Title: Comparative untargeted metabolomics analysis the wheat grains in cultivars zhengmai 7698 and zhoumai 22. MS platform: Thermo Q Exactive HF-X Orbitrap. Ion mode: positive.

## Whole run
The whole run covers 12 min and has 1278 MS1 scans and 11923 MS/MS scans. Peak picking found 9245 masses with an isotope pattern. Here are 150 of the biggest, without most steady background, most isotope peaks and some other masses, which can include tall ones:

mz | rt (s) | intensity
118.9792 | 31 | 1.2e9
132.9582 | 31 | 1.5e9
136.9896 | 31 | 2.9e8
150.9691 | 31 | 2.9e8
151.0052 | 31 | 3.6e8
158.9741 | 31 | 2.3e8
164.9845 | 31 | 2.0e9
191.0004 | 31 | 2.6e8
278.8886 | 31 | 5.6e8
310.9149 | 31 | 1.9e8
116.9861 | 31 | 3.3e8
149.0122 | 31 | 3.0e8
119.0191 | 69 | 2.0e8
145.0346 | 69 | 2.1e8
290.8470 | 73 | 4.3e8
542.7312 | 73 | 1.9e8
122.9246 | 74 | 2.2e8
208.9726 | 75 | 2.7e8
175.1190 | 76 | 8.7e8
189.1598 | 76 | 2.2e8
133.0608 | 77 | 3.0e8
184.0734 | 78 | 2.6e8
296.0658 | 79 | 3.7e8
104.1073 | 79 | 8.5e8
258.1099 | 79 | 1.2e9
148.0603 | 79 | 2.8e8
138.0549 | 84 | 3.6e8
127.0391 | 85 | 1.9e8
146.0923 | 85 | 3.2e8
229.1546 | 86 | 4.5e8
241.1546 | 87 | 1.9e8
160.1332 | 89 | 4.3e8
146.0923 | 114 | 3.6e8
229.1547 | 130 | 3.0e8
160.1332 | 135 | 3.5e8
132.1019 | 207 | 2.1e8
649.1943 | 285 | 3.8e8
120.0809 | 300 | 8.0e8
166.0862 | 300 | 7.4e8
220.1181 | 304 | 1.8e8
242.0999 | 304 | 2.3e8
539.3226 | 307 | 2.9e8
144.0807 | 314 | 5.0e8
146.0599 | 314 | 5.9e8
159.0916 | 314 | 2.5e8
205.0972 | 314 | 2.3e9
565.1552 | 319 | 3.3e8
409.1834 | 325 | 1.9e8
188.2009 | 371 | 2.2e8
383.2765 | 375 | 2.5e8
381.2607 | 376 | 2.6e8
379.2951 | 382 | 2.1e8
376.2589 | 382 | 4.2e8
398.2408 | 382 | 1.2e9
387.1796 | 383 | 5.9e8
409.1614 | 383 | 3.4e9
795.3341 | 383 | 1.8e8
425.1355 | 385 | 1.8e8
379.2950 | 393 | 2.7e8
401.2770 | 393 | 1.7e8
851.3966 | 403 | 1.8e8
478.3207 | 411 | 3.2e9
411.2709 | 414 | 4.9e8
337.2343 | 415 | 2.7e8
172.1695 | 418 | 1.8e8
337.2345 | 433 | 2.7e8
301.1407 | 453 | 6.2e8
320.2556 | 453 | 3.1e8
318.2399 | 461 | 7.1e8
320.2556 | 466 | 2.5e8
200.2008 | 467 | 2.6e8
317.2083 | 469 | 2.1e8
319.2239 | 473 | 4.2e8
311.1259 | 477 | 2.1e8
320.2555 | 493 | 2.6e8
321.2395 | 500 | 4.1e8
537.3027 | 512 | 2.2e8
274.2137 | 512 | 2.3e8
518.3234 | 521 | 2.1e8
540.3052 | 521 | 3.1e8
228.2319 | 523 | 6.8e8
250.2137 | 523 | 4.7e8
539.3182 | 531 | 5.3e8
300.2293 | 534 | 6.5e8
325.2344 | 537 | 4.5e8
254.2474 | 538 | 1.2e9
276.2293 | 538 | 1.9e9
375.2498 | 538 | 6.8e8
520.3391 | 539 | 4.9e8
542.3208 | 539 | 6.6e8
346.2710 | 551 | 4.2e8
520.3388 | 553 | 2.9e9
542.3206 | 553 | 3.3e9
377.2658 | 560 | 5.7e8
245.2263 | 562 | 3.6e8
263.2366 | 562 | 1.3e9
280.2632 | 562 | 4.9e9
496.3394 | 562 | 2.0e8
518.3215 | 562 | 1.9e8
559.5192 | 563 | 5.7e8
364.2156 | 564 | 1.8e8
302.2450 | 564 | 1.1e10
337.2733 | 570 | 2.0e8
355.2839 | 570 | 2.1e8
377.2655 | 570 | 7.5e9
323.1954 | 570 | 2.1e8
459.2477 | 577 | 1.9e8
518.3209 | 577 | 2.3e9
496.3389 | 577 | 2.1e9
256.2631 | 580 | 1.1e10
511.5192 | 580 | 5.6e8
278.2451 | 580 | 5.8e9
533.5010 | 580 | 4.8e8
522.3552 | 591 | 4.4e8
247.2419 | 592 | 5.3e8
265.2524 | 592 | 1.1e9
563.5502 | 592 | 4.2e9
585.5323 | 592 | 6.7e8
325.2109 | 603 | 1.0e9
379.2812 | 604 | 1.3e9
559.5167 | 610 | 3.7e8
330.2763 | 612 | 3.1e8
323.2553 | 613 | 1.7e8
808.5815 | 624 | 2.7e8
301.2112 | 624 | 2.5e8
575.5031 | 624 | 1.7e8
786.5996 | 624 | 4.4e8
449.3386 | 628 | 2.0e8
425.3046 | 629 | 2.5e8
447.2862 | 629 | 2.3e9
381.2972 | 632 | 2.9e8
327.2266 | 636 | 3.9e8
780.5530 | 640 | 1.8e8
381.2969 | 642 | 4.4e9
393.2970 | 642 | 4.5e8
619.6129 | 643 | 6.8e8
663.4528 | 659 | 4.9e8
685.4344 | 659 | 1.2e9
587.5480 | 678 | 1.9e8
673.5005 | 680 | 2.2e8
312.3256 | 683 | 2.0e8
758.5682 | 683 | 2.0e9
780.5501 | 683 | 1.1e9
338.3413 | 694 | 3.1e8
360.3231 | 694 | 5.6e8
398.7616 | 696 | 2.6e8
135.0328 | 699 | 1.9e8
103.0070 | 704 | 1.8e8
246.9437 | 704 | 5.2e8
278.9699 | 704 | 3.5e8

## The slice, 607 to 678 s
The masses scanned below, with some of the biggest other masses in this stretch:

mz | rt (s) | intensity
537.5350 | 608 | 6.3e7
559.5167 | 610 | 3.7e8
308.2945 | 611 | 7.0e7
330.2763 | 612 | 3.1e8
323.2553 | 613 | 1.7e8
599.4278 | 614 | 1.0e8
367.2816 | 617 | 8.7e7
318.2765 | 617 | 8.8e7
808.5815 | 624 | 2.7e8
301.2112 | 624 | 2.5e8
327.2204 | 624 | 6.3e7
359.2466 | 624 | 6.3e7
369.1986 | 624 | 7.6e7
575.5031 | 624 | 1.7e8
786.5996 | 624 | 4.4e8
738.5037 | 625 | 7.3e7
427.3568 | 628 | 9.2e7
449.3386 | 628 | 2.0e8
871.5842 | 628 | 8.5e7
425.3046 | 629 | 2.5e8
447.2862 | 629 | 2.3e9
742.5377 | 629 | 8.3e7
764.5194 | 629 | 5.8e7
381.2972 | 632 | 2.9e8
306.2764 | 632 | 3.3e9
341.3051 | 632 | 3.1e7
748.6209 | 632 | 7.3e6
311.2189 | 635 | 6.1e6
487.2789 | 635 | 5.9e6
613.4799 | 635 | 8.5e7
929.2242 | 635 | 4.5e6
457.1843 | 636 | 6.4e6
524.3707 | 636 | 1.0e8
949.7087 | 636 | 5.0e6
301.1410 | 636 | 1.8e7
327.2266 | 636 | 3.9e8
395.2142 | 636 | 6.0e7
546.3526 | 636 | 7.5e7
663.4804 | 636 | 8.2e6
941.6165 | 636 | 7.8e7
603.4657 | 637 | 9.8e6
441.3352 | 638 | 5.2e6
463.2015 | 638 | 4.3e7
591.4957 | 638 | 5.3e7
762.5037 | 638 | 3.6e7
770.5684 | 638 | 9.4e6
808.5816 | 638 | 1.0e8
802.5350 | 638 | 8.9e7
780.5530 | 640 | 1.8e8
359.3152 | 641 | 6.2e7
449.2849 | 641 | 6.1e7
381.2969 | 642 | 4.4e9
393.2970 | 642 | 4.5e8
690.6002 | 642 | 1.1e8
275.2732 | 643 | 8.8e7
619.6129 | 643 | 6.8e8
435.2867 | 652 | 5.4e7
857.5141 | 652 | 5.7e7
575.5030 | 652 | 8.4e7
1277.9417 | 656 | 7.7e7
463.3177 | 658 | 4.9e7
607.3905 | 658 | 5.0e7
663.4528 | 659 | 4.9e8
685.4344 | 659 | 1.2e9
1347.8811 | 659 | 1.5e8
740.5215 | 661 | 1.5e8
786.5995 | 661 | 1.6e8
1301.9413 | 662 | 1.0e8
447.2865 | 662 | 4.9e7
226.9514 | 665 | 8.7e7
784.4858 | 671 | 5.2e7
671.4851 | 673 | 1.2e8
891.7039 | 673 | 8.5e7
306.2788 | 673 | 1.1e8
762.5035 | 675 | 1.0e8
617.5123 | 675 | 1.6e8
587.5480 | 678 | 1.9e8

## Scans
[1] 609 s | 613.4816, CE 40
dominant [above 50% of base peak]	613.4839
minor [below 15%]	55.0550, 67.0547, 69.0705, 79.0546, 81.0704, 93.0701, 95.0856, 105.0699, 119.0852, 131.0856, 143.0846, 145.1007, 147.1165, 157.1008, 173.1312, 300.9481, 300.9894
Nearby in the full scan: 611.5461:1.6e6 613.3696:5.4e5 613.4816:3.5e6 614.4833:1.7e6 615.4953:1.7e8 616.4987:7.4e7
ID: Tentative composition C39H65O5+.
Annotated peaks:
m/z 55.0550 C4H7+
m/z 67.0547 C5H7+
m/z 69.0705 C5H9+
m/z 79.0546 C6H7+
m/z 81.0704 C6H9+
m/z 93.0701 C7H9+
m/z 95.0856 C7H11+
m/z 105.0699 C8H9+
m/z 119.0852 C9H11+
m/z 131.0856 C10H11+
m/z 145.1007 C11H13+
m/z 147.1165 C11H15+
m/z 157.1008 C12H13+
m/z 613.4839 C39H65O5+ precursor

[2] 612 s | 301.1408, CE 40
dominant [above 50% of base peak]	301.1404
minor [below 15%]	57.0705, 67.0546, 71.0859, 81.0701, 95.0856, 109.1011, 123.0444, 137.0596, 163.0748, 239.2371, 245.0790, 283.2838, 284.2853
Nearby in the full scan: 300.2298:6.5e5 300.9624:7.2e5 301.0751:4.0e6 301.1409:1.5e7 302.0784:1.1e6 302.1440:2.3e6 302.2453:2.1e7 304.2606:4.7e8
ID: Tentative composition C16H22NaO4+.
Annotated peaks:
m/z 57.0705 C4H9+
m/z 67.0546 C5H7+
m/z 71.0859 C5H11+
m/z 81.0701 C6H9+
m/z 95.0856 C7H11+
m/z 109.1011 C8H13+
m/z 123.0444 C7H7O2+
m/z 137.0596 C8H9O2+
m/z 163.0748 C10H11O2+
m/z 245.0790 C12H14NaO4+
m/z 301.1404 C16H22NaO4+ precursor

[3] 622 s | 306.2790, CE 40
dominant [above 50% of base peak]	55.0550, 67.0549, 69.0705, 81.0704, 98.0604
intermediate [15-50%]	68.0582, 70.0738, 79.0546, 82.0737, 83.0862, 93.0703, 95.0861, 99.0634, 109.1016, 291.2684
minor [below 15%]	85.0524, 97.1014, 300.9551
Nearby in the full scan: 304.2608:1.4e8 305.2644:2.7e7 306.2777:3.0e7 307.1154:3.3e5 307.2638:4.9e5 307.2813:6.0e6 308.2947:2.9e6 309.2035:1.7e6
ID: C20H36NO+; most likely C20H35NO as [M+H]+. No structure assigned.
Annotated peaks:
m/z 55.0550 C4H7+
m/z 67.0549 C5H7+
m/z 69.0705 C5H9+
m/z 79.0546 C6H7+
m/z 81.0704 C6H9+
m/z 83.0862 C6H11+
m/z 93.0703 C7H9+
m/z 95.0861 C7H11+
m/z 97.1014 C7H13+
m/z 98.0604 C5H8NO+
m/z 109.1016 C8H13+

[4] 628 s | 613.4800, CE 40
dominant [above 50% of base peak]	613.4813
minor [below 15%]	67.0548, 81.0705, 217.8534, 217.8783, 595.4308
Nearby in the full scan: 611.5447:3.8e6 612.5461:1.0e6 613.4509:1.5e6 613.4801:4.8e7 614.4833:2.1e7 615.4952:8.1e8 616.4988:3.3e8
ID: Tentative composition C37H66NaO5+. Another ion of the same compound would help confirm this.

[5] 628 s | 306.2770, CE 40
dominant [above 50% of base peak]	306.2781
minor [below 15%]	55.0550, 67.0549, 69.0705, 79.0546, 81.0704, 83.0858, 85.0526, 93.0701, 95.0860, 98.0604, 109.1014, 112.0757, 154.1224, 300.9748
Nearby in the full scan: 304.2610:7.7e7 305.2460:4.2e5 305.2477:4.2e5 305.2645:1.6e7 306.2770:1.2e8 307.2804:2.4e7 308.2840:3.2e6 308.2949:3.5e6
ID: C20H36NO+; most likely C20H35NO as [M+H]+. No structure assigned.
Annotated peaks:
m/z 55.0550 C4H7+
m/z 67.0549 C5H7+
m/z 69.0705 C5H9+
m/z 79.0546 C6H7+
m/z 81.0704 C6H9+
m/z 83.0858 C6H11+
m/z 93.0701 C7H9+
m/z 95.0860 C7H11+
m/z 98.0604 C5H8NO+
m/z 109.1014 C8H13+
m/z 112.0757 C6H10NO+
m/z 154.1224 C9H16NO+
m/z 306.2781 C20H36NO+ precursor

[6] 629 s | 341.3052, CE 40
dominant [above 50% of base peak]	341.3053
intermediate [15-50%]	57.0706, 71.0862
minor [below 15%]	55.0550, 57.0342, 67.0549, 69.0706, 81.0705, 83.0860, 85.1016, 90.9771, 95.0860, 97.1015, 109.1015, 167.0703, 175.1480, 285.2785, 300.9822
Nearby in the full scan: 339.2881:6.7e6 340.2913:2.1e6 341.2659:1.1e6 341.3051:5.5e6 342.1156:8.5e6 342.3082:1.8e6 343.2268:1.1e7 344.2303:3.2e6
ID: Likely the lipid MG 18:0 (C21H42O4, [M+H-H2O]+).
Annotated peaks:
m/z 55.0550 C4H7+
m/z 57.0342 C3H5O+
m/z 57.0706 C4H9+
m/z 67.0549 C5H7+
m/z 69.0706 C5H9+
m/z 71.0862 C5H11+
m/z 81.0705 C6H9+
m/z 83.0860 C6H11+
m/z 85.1016 C6H13+
m/z 95.0860 C7H11+
m/z 97.1015 C7H13+
m/z 109.1015 C8H13+
m/z 175.1480 C13H19+
m/z 285.2785 C18H37O2+
m/z 341.3053 C21H41O3+ precursor

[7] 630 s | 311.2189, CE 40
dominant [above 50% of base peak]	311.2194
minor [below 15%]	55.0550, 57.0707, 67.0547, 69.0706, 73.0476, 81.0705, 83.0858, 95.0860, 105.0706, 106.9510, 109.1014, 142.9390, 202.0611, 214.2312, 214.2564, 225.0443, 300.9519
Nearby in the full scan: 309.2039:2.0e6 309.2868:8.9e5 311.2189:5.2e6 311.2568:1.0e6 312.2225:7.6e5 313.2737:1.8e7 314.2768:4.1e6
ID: Tentative composition C16H32NaO4+. A better scan would help confirm this.

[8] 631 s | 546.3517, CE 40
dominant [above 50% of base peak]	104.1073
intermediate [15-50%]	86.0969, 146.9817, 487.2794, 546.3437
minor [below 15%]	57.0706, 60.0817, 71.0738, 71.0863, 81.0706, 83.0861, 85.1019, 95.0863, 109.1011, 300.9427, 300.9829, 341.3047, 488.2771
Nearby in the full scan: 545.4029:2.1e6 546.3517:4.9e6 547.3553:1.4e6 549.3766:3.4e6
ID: C26H54NNaO7P+; most likely C26H54NO7P as [M+Na]+. No structure assigned.
Annotated peaks:
m/z 57.0706 C4H9+
m/z 86.0969 C5H12N+
m/z 104.1073 C5H14NO+
m/z 146.9817 C2H5NaO4P+
m/z 341.3047 C21H41O3+
m/z 487.2794 C23H45NaO7P+

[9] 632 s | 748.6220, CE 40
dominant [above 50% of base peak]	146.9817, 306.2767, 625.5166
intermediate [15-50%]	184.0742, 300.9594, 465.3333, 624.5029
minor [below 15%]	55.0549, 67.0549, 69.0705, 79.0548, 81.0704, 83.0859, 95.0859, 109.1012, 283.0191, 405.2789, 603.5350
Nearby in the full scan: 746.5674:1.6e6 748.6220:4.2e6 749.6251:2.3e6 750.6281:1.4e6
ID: Low-mass fragments fit 109.1012 C8H13+, 95.0859 C7H11+, 83.0859 C6H11+, 81.0704 C6H9+, 79.0548 C6H7+, 69.0705 C5H9+, 67.0549 C5H7+, 55.0549 C4H7+.

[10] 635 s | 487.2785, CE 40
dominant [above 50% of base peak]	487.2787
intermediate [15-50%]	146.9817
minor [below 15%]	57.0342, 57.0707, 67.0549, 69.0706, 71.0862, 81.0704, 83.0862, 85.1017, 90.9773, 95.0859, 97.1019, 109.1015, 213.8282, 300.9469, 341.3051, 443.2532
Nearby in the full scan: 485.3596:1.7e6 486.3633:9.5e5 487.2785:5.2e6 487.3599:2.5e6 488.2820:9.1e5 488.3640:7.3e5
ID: Appears at about the same time as scan 8, which has this ion among its fragments, so it may be a piece broken off in the ion source. Going by this scan only: C23H45NaO7P+; most likely C23H45O7P as [M+Na]+. No structure assigned. A better scan would help confirm this.
Annotated peaks:
m/z 57.0342 C3H5O+
m/z 57.0707 C4H9+
m/z 67.0549 C5H7+
m/z 69.0706 C5H9+
m/z 71.0862 C5H11+
m/z 81.0704 C6H9+
m/z 83.0862 C6H11+
m/z 85.1017 C6H13+
m/z 95.0859 C7H11+
m/z 97.1019 C7H13+
m/z 109.1015 C8H13+
m/z 146.9817 C2H5NaO4P+
m/z 341.3051 C21H41O3+
m/z 443.2532 C21H41NaO6P+
m/z 487.2787 C23H45NaO7P+ precursor
Ranked candidates for C23H45O7P [M+Na]+:
CCCCCCCCCCCCCCCCCC(=O)OCC(O)COP1(=O)OCCO1 (in silico), p=0.09
C=COP(=O)(O)OCC(CO)OC(=O)CCCCCCCCCCCCCCCCC, p=0.06
other, p=0.85

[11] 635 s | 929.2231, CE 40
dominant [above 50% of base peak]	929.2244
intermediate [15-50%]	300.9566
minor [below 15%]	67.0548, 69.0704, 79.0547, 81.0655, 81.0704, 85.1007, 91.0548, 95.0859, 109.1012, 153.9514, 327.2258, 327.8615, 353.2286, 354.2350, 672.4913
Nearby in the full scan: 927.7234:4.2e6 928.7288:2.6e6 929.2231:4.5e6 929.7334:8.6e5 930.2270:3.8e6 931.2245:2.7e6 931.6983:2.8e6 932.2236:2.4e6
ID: Low-mass fragments fit 109.1012 C8H13+, 95.0859 C7H11+, 91.0548 C7H7+, 85.1007 C6H13+, 81.0704 C6H9+, 79.0547 C6H7+, 69.0704 C5H9+, 67.0548 C5H7+.

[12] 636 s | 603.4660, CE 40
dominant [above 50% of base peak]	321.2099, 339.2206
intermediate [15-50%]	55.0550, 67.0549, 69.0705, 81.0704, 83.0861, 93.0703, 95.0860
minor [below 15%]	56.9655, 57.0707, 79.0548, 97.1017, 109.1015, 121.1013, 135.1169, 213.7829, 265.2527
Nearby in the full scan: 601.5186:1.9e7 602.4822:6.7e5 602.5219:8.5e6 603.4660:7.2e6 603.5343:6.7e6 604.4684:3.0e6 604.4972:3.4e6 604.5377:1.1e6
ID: Low-mass fragments fit 135.1169 C10H15+, 121.1013 C9H13+, 109.1015 C8H13+, 97.1017 C7H13+, 95.0860 C7H11+, 93.0703 C7H9+, 83.0861 C6H11+, 81.0704 C6H9+, 79.0548 C6H7+, 69.0705 C5H9+, 67.0549 C5H7+, 57.0707 C4H9+, 55.0550 C4H7+.

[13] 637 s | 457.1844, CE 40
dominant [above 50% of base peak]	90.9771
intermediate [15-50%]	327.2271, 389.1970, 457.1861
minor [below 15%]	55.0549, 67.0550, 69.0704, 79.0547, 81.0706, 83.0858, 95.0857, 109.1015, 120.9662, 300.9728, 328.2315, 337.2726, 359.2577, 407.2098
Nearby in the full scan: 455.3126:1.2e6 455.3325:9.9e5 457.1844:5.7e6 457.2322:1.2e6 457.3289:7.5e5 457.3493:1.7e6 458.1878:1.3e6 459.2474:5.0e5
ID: Low-mass fragments fit 81.0706 C6H9+, 67.0550 C5H7+.

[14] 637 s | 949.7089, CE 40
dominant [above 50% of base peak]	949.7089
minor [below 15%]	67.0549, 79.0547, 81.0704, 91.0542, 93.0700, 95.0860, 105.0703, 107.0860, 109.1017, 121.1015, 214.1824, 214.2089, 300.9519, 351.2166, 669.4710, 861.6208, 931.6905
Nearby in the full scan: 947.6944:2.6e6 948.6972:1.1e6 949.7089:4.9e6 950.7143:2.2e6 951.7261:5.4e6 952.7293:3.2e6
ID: Low-mass fragments fit 121.1015 C9H13+, 109.1017 C8H13+, 107.0860 C8H11+, 105.0703 C8H9+, 95.0860 C7H11+, 93.0700 C7H9+, 91.0542 C7H7+, 81.0704 C6H9+, 79.0547 C6H7+, 67.0549 C5H7+.

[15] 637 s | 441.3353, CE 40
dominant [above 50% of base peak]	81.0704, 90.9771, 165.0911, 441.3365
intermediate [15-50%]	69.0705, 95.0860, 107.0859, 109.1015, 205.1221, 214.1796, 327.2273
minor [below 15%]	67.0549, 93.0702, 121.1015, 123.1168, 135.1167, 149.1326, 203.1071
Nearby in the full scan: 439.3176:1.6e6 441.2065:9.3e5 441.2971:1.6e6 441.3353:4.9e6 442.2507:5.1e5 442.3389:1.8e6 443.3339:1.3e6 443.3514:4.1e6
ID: C29H45O3+; most likely C29H44O3 as [M+H]+. No structure assigned.
Annotated peaks:
m/z 67.0549 C5H7+
m/z 69.0705 C5H9+
m/z 81.0704 C6H9+
m/z 93.0702 C7H9+
m/z 95.0860 C7H11+
m/z 107.0859 C8H11+
m/z 109.1015 C8H13+
m/z 121.1015 C9H13+
m/z 123.1168 C9H15+
m/z 135.1167 C10H15+
m/z 149.1326 C11H17+
m/z 165.0911 C10H13O2+
m/z 203.1071 C13H15O2+
m/z 205.1221 C13H17O2+
m/z 441.3365 C29H45O3+ precursor
Ranked candidates for C29H44O3 [M+H]+:
Vatiquinone, CC(C)=CCCC(C)=CCCC(C)=CCCC(C)(O)CCC1=C(C)C(=O)C(C)=C(C)C1=O, p=0.41
13'-hydroxy-alpha-tocotrienol, CC(=CCCC(C)=CCCC(C)=CCCC1(C)CCc2c(C)c(O)c(C)c(C)c2O1)CO, p=0.13
CC(C)=CCCC(C)=CCCC(C)=CCCC1(C)CCc2c(CO)c(O)c(C)c(C)c2O1, p=0.06
other, p=0.40

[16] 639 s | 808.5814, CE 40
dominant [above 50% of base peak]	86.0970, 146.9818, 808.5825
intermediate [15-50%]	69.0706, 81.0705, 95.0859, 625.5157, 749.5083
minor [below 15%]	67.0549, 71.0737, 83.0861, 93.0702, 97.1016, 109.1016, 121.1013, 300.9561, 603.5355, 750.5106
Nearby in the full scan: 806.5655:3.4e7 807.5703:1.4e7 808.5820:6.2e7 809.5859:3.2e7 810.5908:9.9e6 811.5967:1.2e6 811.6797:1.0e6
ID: Tentative composition C44H84NNaO8P+.
Annotated peaks:
m/z 67.0549 C5H7+
m/z 69.0706 C5H9+
m/z 81.0705 C6H9+
m/z 83.0861 C6H11+
m/z 86.0970 C5H12N+
m/z 93.0702 C7H9+
m/z 95.0859 C7H11+
m/z 97.1016 C7H13+
m/z 109.1016 C8H13+
m/z 121.1013 C9H13+
m/z 146.9818 C2H5NaO4P+
m/z 749.5083 C41H75NaO8P+
m/z 808.5825 C44H84NNaO8P+ precursor

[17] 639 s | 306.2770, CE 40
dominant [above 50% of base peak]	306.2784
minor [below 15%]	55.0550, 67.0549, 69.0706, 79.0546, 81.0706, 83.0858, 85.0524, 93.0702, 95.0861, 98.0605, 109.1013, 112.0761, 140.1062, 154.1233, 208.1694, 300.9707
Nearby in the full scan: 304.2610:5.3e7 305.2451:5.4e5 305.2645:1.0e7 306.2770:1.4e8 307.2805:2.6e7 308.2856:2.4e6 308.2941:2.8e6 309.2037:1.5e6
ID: C20H36NO+; most likely C20H35NO as [M+H]+. No structure assigned.
Annotated peaks:
m/z 55.0550 C4H7+
m/z 67.0549 C5H7+
m/z 69.0706 C5H9+
m/z 79.0546 C6H7+
m/z 81.0706 C6H9+
m/z 83.0858 C6H11+
m/z 93.0702 C7H9+
m/z 95.0861 C7H11+
m/z 98.0605 C5H8NO+
m/z 109.1013 C8H13+
m/z 112.0761 C6H10NO+
m/z 154.1233 C9H16NO+
m/z 208.1694 C13H22NO+
m/z 306.2784 C20H36NO+ precursor

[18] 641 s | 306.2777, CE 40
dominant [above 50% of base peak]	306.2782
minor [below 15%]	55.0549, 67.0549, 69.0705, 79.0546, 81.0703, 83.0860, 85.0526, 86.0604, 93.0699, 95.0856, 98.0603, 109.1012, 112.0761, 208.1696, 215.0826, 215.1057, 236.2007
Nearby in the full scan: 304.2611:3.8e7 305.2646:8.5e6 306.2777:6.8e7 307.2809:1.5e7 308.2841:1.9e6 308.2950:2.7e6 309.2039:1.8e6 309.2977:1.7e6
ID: C20H36NO+; most likely C20H35NO as [M+H]+. No structure assigned.
Annotated peaks:
m/z 55.0549 C4H7+
m/z 67.0549 C5H7+
m/z 69.0705 C5H9+
m/z 79.0546 C6H7+
m/z 81.0703 C6H9+
m/z 83.0860 C6H11+
m/z 86.0604 C4H8NO+
m/z 93.0699 C7H9+
m/z 95.0856 C7H11+
m/z 98.0603 C5H8NO+
m/z 109.1012 C8H13+
m/z 112.0761 C6H10NO+
m/z 208.1696 C13H22NO+
m/z 236.2007 C15H26NO+
m/z 306.2782 C20H36NO+ precursor

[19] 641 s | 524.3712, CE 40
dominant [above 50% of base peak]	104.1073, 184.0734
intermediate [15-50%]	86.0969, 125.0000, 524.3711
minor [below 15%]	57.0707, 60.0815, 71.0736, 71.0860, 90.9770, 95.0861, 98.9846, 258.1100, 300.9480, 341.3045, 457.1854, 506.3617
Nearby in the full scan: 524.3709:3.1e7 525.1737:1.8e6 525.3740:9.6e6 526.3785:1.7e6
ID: Elutes with scan 8, and together they fit one molecule, C26H54NO7P, as [M+Na]+ there and [M+H]+ here. Level 3: LPC 18:0 | C26H54NO7P | [M+H]+. The spectrum gives chain length, not branching or attachment site.
Annotated peaks:
m/z 60.0815 C3H10N+
m/z 86.0969 C5H12N+
m/z 104.1073 C5H14NO+
m/z 125.0000 C2H6O4P+
m/z 184.0734 C5H15NO4P+
m/z 506.3617 C26H53NO6P+
m/z 524.3711 C26H55NO7P+ precursor

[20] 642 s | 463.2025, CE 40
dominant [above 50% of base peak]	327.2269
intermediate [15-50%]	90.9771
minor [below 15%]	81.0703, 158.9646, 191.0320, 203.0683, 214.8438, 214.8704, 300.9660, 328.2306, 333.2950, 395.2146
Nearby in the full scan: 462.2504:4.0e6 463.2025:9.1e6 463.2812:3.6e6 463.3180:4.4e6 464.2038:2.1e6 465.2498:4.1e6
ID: No annotation.

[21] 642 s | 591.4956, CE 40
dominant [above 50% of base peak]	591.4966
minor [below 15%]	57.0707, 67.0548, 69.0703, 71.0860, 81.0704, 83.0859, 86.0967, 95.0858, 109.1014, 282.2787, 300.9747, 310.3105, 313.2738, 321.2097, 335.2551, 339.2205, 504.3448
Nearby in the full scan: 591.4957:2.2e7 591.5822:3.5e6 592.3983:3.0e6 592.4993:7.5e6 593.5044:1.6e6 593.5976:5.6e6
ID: Low-mass fragments fit 109.1014 C8H13+, 95.0858 C7H11+, 86.0967 C5H12N+, 83.0859 C6H11+, 81.0704 C6H9+, 71.0860 C5H11+, 69.0703 C5H9+, 67.0548 C5H7+, 57.0707 C4H9+.

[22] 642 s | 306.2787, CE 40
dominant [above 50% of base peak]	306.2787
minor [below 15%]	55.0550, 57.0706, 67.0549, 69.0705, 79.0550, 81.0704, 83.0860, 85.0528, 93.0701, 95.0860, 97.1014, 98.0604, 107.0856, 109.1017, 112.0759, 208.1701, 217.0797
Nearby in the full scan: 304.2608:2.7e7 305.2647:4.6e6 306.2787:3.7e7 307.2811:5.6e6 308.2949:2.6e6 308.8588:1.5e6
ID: C20H36NO+; most likely C20H35NO as [M+H]+. No structure assigned.
Annotated peaks:
m/z 55.0550 C4H7+
m/z 57.0706 C4H9+
m/z 67.0549 C5H7+
m/z 69.0705 C5H9+
m/z 79.0550 C6H7+
m/z 81.0704 C6H9+
m/z 83.0860 C6H11+
m/z 93.0701 C7H9+
m/z 95.0860 C7H11+
m/z 97.1014 C7H13+
m/z 98.0604 C5H8NO+
m/z 107.0856 C8H11+
m/z 109.1017 C8H13+
m/z 112.0759 C6H10NO+
m/z 208.1701 C13H22NO+
m/z 306.2787 C20H36NO+ precursor

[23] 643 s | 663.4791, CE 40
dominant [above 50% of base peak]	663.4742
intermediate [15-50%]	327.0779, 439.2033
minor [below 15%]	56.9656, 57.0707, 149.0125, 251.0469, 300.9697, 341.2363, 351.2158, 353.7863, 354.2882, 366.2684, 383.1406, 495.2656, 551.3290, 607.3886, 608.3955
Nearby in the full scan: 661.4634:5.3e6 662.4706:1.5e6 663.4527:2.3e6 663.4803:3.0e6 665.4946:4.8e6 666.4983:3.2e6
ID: Low-mass fragments fit 57.0707 C4H9+.

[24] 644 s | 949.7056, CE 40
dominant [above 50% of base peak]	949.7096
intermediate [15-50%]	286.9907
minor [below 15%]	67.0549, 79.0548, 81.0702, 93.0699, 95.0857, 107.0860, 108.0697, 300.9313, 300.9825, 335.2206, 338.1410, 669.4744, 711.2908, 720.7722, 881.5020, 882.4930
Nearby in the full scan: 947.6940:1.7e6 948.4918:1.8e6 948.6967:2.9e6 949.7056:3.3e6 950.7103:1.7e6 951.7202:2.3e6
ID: Low-mass fragments fit 107.0860 C8H11+, 95.0857 C7H11+, 93.0699 C7H9+, 81.0702 C6H9+, 79.0548 C6H7+, 67.0549 C5H7+.

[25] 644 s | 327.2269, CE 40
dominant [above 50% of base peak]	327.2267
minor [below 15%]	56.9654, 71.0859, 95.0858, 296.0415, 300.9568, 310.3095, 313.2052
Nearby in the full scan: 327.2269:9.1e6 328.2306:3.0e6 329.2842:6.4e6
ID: Low-mass fragments fit 95.0858 C7H11+, 71.0859 C5H11+.

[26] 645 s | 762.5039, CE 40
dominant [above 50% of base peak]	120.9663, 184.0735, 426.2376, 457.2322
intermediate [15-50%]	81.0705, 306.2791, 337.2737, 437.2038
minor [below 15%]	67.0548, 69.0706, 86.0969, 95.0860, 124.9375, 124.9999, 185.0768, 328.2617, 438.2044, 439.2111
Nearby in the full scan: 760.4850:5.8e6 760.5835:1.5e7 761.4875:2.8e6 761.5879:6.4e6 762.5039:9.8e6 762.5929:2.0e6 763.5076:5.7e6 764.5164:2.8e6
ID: Tentative composition C41H74NNaO8P+.
Annotated peaks:
m/z 67.0548 C5H7+
m/z 69.0706 C5H9+
m/z 81.0705 C6H9+
m/z 86.0969 C5H12N+
m/z 95.0860 C7H11+
m/z 306.2791 C20H36NO+
m/z 328.2617 C20H35NNaO+
m/z 426.2376 C20H38NNaO5P+
m/z 457.2322 C21H39NaO7P+

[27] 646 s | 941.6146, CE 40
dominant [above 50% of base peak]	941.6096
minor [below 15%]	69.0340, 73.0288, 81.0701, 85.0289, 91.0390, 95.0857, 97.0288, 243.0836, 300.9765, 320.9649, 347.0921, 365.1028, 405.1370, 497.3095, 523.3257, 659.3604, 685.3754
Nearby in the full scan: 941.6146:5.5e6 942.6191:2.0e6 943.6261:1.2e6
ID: Low-mass fragments fit 97.0288 C5H5O2+, 95.0857 C7H11+, 91.0390 C3H7O3+, 85.0289 C4H5O2+, 81.0701 C6H9+, 73.0288 C3H5O2+, 69.0340 C4H5O+.

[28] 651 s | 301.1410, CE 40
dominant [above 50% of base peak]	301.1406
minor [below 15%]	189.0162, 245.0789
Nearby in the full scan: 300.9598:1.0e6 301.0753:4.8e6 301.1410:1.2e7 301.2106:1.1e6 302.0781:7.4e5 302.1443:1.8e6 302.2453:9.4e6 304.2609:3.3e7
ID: Composition C16H22NaO4+; not identified further. A better scan would help confirm this.
Annotated peaks:
m/z 189.0162 C8H6NaO4+
m/z 245.0789 C12H14NaO4+
m/z 301.1406 C16H22NaO4+ precursor
Ranked candidates for C16H22O4 [M+Na]+:
Dibutyl phthalate, CCCCOC(=O)c1ccccc1C(=O)OCCCC, p=0.37
Diisobutyl phthalate, CC(C)COC(=O)c1ccccc1C(=O)OCC(C)C, p=0.14
Di-tert-butyl phthalate, CC(C)(C)OC(=O)c1ccccc1C(=O)OC(C)(C)C, p=0.07
Butyl isobutyl phthalate, CCCCOC(=O)c1ccccc1C(=O)OCC(C)C, p=0.04
other, p=0.38

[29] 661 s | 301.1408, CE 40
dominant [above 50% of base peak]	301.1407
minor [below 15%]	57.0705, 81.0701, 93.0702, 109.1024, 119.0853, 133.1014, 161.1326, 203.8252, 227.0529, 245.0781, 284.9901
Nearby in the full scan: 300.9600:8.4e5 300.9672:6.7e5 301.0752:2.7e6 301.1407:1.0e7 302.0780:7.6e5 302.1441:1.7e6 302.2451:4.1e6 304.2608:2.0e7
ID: Tentative composition C16H22NaO4+.
Annotated peaks:
m/z 57.0705 C4H9+
m/z 81.0701 C6H9+
m/z 93.0702 C7H9+
m/z 109.1024 C8H13+
m/z 119.0853 C9H11+
m/z 133.1014 C10H13+
m/z 161.1326 C12H17+
m/z 245.0781 C12H14NaO4+
m/z 301.1407 C16H22NaO4+ precursor

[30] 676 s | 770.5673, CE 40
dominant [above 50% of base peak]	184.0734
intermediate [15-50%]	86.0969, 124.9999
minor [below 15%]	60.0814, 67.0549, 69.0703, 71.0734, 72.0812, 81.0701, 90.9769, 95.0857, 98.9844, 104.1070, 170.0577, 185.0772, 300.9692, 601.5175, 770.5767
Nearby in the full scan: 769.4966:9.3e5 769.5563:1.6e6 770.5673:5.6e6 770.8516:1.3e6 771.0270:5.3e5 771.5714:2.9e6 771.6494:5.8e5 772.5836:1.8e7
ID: Composition C43H81NO8P+; not identified further.
Annotated peaks:
m/z 86.0969 C5H12N+
m/z 124.9999 C2H6O4P+
m/z 184.0734 C5H15NO4P+
m/z 770.5767 C43H81NO8P+ precursor

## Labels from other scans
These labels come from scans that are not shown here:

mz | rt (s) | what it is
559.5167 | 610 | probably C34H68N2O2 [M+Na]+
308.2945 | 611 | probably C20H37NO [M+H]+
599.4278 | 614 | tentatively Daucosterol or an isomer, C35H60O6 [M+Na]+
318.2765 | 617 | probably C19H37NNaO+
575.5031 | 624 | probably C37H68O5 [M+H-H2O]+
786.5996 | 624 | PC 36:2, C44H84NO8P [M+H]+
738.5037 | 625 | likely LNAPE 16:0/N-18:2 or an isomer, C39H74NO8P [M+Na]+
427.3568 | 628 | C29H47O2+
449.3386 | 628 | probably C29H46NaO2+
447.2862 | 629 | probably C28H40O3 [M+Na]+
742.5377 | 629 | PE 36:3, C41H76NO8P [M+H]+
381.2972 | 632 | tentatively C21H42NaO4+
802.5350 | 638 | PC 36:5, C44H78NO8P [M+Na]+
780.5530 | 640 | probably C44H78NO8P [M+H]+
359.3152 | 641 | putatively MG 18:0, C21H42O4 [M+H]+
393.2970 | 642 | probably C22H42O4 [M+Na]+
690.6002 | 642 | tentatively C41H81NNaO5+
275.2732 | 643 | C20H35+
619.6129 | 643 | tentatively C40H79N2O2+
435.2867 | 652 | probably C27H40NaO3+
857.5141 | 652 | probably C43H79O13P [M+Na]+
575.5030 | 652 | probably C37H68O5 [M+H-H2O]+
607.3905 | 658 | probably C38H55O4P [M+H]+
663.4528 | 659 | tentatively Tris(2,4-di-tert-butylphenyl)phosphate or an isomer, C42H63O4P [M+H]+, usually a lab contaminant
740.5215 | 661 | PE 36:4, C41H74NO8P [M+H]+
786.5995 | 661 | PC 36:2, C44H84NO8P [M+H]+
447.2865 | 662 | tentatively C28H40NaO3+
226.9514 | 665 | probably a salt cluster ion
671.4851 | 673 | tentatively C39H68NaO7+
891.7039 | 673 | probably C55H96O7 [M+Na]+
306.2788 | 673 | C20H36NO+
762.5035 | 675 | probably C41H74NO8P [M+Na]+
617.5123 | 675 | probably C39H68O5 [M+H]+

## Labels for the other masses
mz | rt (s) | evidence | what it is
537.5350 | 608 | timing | probably [M+H]+ of the molecule that gives 559.5167 (C34H68N2O2)
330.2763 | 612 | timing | probably [M+Na]+ of the molecule that gives 308.2945 (C20H37NO)
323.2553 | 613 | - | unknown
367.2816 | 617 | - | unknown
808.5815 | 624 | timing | probably [M+Na]+ of the molecule that gives 786.5996 (PC 36:2)
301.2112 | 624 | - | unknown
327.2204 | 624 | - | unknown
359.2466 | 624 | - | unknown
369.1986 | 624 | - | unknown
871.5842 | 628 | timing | probably [2M+Na]+ of the molecule that gives 447.2862 (C28H40O3)
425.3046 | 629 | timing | probably [M+H]+ of the molecule that gives 447.2862 (C28H40O3)
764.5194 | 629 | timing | probably [M+Na]+ of the molecule that gives 742.5377 (PE 36:3)
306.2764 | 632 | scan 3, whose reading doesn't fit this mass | unknown
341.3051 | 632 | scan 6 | likely MG 18:0, C21H42O4 [M+H-H2O]+
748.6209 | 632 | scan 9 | unknown
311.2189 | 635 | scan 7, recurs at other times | tentatively C16H32NaO4+ (perhaps background, or a peak's tail)
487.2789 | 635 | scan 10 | probably C23H45O7P [M+Na]+
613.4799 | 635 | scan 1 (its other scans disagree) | tentatively C39H65O5+
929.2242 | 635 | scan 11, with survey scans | probably an isotope peak of 928.7270
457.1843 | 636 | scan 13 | unknown
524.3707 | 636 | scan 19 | LPC 18:0, C26H54NO7P [M+H]+
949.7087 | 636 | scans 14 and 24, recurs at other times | unknown (perhaps background, or a peak's tail)
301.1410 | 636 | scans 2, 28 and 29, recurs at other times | tentatively C16H22NaO4+ (perhaps background, or a peak's tail)
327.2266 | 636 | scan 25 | unknown
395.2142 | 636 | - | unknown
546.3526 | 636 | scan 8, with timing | probably [M+Na]+ of the molecule that gives 524.3707 (LPC 18:0)
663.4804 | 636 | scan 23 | unknown
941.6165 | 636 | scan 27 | unknown
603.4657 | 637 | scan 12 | unknown
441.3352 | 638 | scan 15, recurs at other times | probably C29H44O3 [M+H]+ (perhaps background, or a peak's tail)
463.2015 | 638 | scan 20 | unknown
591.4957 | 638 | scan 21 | unknown
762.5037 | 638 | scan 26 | tentatively C41H74NNaO8P+
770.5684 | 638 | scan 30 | C43H81NO8P+
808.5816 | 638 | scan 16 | tentatively C44H84NNaO8P+
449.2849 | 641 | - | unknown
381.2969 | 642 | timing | probably [M+Na]+ of the molecule that gives 359.3152 (putatively MG 18:0)
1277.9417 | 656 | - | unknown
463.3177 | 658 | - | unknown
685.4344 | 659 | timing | probably [M+Na]+ of the molecule that gives 663.4528 (tentatively Tris(2,4-di-tert-butylphenyl)phosphate or an isomer), usually a lab contaminant
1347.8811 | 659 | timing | probably [2M+Na]+ of the molecule that gives 663.4528 (tentatively Tris(2,4-di-tert-butylphenyl)phosphate or an isomer), usually a lab contaminant
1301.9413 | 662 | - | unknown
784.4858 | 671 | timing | probably [M+2Na-H]+ of the molecule that gives 762.5035 (C41H74NO8P)
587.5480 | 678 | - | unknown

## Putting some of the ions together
- At 610 s, 2 masses probably come from one molecule, C34H68N2O2: 559.5167 [M+Na]+ and 537.5350 [M+H]+.
- At 611 s, 2 masses probably come from one molecule, C20H37NO: 308.2945 [M+H]+ and 330.2763 [M+Na]+.
- At 624 s, 2 masses probably come from one molecule, PC 36:2 (C44H84NO8P): 786.5996 [M+H]+ and 808.5815 [M+Na]+.
- At 629 s, 2 masses probably come from one molecule, PE 36:3 (C41H76NO8P): 742.5377 [M+H]+ and 764.5194 [M+Na]+.
- At 629 s, 3 masses probably come from one molecule, C28H40O3: 447.2862 [M+Na]+, 425.3046 [M+H]+ and 871.5842 [2M+Na]+.
- At 636 s, 2 masses probably come from one molecule, LPC 18:0 (C26H54NO7P): 524.3707 [M+H]+ and 546.3526 [M+Na]+.
- At 641 s, 2 masses probably come from one molecule, putatively MG 18:0 (C21H42O4): 359.3152 [M+H]+ and 381.2969 [M+Na]+.
- At 659 s, 3 masses probably come from one molecule, tentatively Tris(2,4-di-tert-butylphenyl)phosphate or an isomer (C42H63O4P), usually a lab contaminant: 663.4528 [M+H]+, 685.4344 [M+Na]+ and 1347.8811 [2M+Na]+.
- At 675 s, 2 masses probably come from one molecule, C41H74NO8P: 762.5035 [M+Na]+ and 784.4858 [M+2Na-H]+.